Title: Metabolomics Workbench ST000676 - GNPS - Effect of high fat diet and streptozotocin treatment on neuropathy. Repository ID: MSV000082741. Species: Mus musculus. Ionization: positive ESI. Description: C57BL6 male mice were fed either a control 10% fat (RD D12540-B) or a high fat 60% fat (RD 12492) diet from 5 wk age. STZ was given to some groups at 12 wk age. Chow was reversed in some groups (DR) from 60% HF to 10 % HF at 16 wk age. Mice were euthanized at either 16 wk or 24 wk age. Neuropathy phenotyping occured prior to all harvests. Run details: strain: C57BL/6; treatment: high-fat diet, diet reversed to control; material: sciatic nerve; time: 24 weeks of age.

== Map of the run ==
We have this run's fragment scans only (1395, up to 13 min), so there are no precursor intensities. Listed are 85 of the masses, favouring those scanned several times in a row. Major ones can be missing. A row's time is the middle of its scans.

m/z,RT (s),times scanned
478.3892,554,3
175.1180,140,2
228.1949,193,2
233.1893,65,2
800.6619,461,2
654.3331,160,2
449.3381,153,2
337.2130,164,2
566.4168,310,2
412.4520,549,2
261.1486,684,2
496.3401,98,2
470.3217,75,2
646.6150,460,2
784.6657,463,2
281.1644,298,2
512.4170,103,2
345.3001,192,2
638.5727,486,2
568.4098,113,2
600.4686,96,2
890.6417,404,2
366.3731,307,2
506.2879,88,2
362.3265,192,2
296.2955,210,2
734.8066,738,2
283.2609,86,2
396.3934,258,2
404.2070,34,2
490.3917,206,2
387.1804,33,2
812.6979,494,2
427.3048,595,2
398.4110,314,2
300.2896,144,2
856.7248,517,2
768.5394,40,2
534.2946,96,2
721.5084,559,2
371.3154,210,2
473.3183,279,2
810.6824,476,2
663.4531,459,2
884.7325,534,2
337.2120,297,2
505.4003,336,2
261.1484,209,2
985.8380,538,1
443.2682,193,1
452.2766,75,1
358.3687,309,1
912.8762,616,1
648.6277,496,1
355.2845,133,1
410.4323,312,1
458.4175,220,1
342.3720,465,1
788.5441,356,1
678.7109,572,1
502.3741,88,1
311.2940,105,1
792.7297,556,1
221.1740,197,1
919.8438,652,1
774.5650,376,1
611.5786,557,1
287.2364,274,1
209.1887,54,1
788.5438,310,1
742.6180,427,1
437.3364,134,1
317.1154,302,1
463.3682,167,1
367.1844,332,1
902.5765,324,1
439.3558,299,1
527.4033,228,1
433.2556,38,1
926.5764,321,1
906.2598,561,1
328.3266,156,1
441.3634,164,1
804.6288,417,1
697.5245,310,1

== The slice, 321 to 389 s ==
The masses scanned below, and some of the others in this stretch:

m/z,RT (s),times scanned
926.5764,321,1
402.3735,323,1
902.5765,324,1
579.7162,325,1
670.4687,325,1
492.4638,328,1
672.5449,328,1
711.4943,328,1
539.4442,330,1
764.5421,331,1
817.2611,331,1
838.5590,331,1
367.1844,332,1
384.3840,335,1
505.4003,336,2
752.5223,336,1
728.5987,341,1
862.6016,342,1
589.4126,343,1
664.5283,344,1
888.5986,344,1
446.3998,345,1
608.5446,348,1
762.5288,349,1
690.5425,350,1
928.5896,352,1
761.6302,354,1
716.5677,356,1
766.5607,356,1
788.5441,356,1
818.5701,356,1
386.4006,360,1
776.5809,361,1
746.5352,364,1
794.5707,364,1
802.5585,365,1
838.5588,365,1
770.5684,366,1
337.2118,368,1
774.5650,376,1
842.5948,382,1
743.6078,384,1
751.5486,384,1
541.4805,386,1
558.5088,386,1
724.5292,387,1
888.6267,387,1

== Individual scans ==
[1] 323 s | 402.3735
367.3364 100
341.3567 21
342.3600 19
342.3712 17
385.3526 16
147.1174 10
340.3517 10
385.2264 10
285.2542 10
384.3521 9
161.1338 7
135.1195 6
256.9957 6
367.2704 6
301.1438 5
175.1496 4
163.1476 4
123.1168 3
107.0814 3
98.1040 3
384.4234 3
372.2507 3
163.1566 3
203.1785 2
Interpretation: Ion formula C27H48NO+; adduct and structure open. This scan alone may not settle the call.
Annotated peaks:
147.1174 C11H15+
367.3364 C27H43+ (loss of H2O + NH3)

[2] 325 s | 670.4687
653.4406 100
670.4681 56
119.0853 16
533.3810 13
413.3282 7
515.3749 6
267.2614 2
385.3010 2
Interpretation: C40H64NO7+; most likely C40H60O7 as [M+NH4]+. No structure assigned.
Annotated peaks:
119.0853 C9H11+
515.3749 C32H51O5+ (loss of C8H13NO2)
533.3810 C32H53O6+ (loss of C8H11NO)
653.4406 C40H61O7+ (loss of NH3)
670.4681 precursor

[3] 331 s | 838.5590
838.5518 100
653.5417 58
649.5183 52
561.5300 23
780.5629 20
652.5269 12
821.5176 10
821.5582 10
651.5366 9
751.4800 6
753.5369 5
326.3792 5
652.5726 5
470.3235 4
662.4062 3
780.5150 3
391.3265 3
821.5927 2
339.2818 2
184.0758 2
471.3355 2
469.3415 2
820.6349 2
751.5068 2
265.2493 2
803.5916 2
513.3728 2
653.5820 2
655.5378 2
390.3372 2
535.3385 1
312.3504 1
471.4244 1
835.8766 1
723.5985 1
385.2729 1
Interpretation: Formula only (level 4): ion C46H81NO10P+; adduct uncertain.
Annotated peaks:
326.3792 C22H48N+
561.5300 C40H67N+•
662.4062 C33H61NO10P+ (loss of C13H20)
780.5150 C43H75NO9P+ (loss of C3H6O)
821.5582 C46H80NO9P+•
838.5518 precursor

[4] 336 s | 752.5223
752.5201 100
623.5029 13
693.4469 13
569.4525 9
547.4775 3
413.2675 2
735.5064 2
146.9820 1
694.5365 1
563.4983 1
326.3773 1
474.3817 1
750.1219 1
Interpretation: C40H76NNaO8P+; most likely C40H76NO8P as [M+Na]+. No structure assigned. This scan alone may not settle the call.
Annotated peaks:
146.9820 C2H5NaO4P+
326.3773 C22H48N+
693.4469 C37H67NaO8P+ (loss of C3H9N)
752.5201 precursor

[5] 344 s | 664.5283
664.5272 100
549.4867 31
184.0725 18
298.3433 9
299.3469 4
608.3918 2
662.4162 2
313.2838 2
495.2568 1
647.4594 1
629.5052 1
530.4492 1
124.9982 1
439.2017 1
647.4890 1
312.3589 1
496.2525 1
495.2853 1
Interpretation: Lipid: PC O-28:0 (C36H74NO7P, [M+H]+).
Annotated peaks:
184.0725 C5H15NO4P+
549.4867 C35H65O4+
664.5272 precursor

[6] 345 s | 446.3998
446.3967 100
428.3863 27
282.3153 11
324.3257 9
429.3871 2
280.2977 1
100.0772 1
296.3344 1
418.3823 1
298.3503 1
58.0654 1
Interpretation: Ion formula C29H52NO2+; adduct and structure open.
Annotated peaks:
282.3153 C19H40N+ (loss of C10H12O2)
324.3257 C21H42NO+ (loss of C8H10O)
428.3863 C29H50NO+ (loss of H2O)
446.3967 precursor

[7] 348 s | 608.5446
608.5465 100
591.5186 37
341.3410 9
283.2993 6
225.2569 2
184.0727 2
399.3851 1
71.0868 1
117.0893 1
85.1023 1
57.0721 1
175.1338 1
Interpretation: C34H74NO7+; most likely C34H70O7 as [M+NH4]+. No structure assigned.
Possible structures for C34H70O7 [M+NH4]+ (probability):
CCCCCCCCCCCCCCCCOCC(C)OCC(C)OCC(C)OCC(C)OCC(C)OCC(C)O (in silico), p=0.21
something else, p=0.79
Annotated peaks:
225.2569 C16H33+
283.2993 C19H39O+
591.5186 C34H71O7+ (loss of NH3)
608.5465 precursor

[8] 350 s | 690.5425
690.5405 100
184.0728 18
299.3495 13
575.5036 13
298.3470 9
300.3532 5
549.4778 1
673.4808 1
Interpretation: Lipid: PC O-30:1 (C38H76NO7P, [M+H]+).
Annotated peaks:
184.0728 C5H15NO4P+
298.3470 C20H44N+
575.5036 C37H67O4+
690.5405 precursor

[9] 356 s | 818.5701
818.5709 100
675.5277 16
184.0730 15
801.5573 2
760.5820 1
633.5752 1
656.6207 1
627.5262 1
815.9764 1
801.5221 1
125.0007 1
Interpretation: Tentative composition C47H81NO8P+.
Annotated peaks:
184.0730 C5H15NO4P+
818.5709 precursor

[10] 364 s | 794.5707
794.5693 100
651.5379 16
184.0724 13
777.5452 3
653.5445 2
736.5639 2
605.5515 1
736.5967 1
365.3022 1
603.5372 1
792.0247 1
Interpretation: Ion formula C45H81NO8P+; adduct and structure open.
Annotated peaks:
184.0724 C5H15NO4P+
605.5515 C39H73O4+ (loss of C6H8NO4P)
651.5379 C43H71O4+
736.5639 C43H79NO6P+ (loss of C2H2O2)
777.5452 C45H78O8P+ (loss of NH3)
794.5693 precursor

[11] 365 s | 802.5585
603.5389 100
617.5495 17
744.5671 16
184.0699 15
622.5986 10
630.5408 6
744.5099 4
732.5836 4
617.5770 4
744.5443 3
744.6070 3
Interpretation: C43H81NO10P+; most likely C43H80NO10P as [M+H]+. No structure assigned.
Possible structures for C43H80NO10P [M+H]+ (probability):
CCCCCCCCC=CCCCCCCCC(=O)OCC(COP(=O)(O)OCC(N)C(=O)OC)OC(=O)CCCCCCCC=CCCCCCCCC, p=0.09
CCCCCCCCC=CCCCCCCCC(=O)OCC(COP(=O)(O)OC(C)C(N)C(=O)O)OC(=O)CCCCCCCC=CCCCCCCCC, p=0.05
CCCCCCCCC=CCCCCCCCC(=O)OCC(COP(=O)(O)OCCNCC(=O)O)OC(=O)CCCCCCCC=CCCCCCCCC (in silico), p=0.03
something else, p=0.83
Annotated peaks:
617.5495 C40H73O4+ (loss of C3H8NO6P)

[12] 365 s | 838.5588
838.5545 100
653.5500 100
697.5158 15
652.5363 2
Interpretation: Level 3: PS 40:5 | C46H80NO10P | [M+H]+.
Annotated peaks:
697.5158 C40H74O7P+ (loss of C6H7NO3)
838.5545 precursor

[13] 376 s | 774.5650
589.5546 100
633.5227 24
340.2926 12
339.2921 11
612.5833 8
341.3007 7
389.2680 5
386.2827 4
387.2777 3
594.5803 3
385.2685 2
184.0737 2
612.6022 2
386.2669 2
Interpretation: C42H81NO9P+; most likely C42H80NO9P as [M+H]+. No structure assigned.
Annotated peaks:
339.2921 C24H37N+•
389.2680 C24H37O4+
589.5546 C39H73O3+ (loss of C3H8NO6P)
633.5227 C36H74O6P+ (loss of C6H7NO3)

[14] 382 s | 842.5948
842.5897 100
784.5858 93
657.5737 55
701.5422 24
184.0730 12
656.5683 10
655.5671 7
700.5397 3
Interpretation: [M+H]+ of PS 40:3, C46H84NO10P.
Annotated peaks:
184.0730 C5H15NO4P+
655.5671 C43H75O4+ (loss of C3H10NO6P)
784.5858 C44H83NO8P+ (loss of C2H2O2)
842.5897 precursor

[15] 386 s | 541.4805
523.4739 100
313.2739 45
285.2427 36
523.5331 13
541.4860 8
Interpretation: C33H65O5+; most likely C33H64O5 as [M+H]+. No structure assigned.
Annotated peaks:
285.2427 C17H33O3+
313.2739 C19H37O3+
523.4739 C33H63O4+ (loss of H2O)
541.4860 precursor

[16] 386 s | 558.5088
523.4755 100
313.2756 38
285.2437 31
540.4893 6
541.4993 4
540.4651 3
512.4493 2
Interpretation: Comes out with scan 15, and together they fit one molecule, C33H64O5, as [M+H]+ there and [M+NH4]+ here. Fragments are those of a diacylglycerol. Mass fits DG 14:0_16:0, C33H64O5, as [M+NH4]+.
Annotated peaks:
285.2437 C17H33O3+
313.2756 C19H37O3+

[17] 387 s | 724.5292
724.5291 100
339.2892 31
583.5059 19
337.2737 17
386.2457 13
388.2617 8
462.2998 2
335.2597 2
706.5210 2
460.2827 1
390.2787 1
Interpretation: Tentatively the lipid PE O-36:5 (C41H74NO7P, [M+H]+).
Annotated peaks:
335.2597 C21H35O3+
337.2737 C21H37O3+
339.2892 C21H39O3+
460.2827 C23H43NO6P+
462.2998 C23H45NO6P+
583.5059 C39H67O3+ (loss of C2H8NO4P)
706.5210 C41H73NO6P+ (loss of H2O)
724.5291 precursor

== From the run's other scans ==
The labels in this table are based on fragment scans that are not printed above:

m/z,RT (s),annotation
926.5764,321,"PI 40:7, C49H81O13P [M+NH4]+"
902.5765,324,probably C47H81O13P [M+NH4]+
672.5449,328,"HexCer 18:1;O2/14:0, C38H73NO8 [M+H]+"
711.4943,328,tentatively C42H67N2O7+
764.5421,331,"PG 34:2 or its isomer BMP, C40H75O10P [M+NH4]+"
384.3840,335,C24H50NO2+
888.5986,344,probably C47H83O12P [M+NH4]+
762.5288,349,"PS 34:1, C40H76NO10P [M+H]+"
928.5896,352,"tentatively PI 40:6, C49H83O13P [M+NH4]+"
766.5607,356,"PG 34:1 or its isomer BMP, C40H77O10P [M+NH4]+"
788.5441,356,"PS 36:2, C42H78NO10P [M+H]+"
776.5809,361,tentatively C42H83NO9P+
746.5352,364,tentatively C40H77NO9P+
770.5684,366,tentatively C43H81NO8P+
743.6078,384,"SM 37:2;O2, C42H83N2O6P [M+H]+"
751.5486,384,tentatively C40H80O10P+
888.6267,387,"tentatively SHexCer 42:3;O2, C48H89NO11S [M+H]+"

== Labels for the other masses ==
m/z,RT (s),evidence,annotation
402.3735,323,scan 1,probably C27H48NO+
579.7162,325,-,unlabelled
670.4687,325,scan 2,probably C40H60O7 [M+NH4]+
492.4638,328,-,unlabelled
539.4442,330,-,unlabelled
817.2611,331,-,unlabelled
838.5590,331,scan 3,C46H81NO10P+
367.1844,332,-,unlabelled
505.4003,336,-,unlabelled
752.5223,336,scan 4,probably C40H76NO8P [M+Na]+
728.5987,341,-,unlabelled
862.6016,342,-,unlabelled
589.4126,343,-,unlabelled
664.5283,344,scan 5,"PC O-28:0, C36H74NO7P [M+H]+"
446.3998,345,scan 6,C29H52NO2+
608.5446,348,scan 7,probably C34H70O7 [M+NH4]+
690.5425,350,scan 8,"PC O-30:1, C38H76NO7P [M+H]+"
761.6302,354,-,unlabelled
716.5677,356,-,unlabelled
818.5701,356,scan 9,tentatively C47H81NO8P+
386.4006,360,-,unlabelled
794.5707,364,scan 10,C45H81NO8P+
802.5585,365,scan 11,probably C43H80NO10P [M+H]+
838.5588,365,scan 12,"PS 40:5, C46H80NO10P [M+H]+"
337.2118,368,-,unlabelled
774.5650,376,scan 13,probably C42H80NO9P [M+H]+
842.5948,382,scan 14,"PS 40:3, C46H84NO10P [M+H]+"
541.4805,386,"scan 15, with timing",probably [M+H]+ of the molecule that gives 558.5088 (DG 14:0_16:0)
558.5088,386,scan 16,"DG 14:0_16:0, C33H64O5 [M+NH4]+"
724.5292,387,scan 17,"tentatively PE O-36:5, C41H74NO7P [M+H]+"

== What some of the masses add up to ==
- At 386 s, 2 masses probably come from one molecule, DG 14:0_16:0 (C33H64O5): 558.5088 [M+NH4]+ and 541.4805 [M+H]+.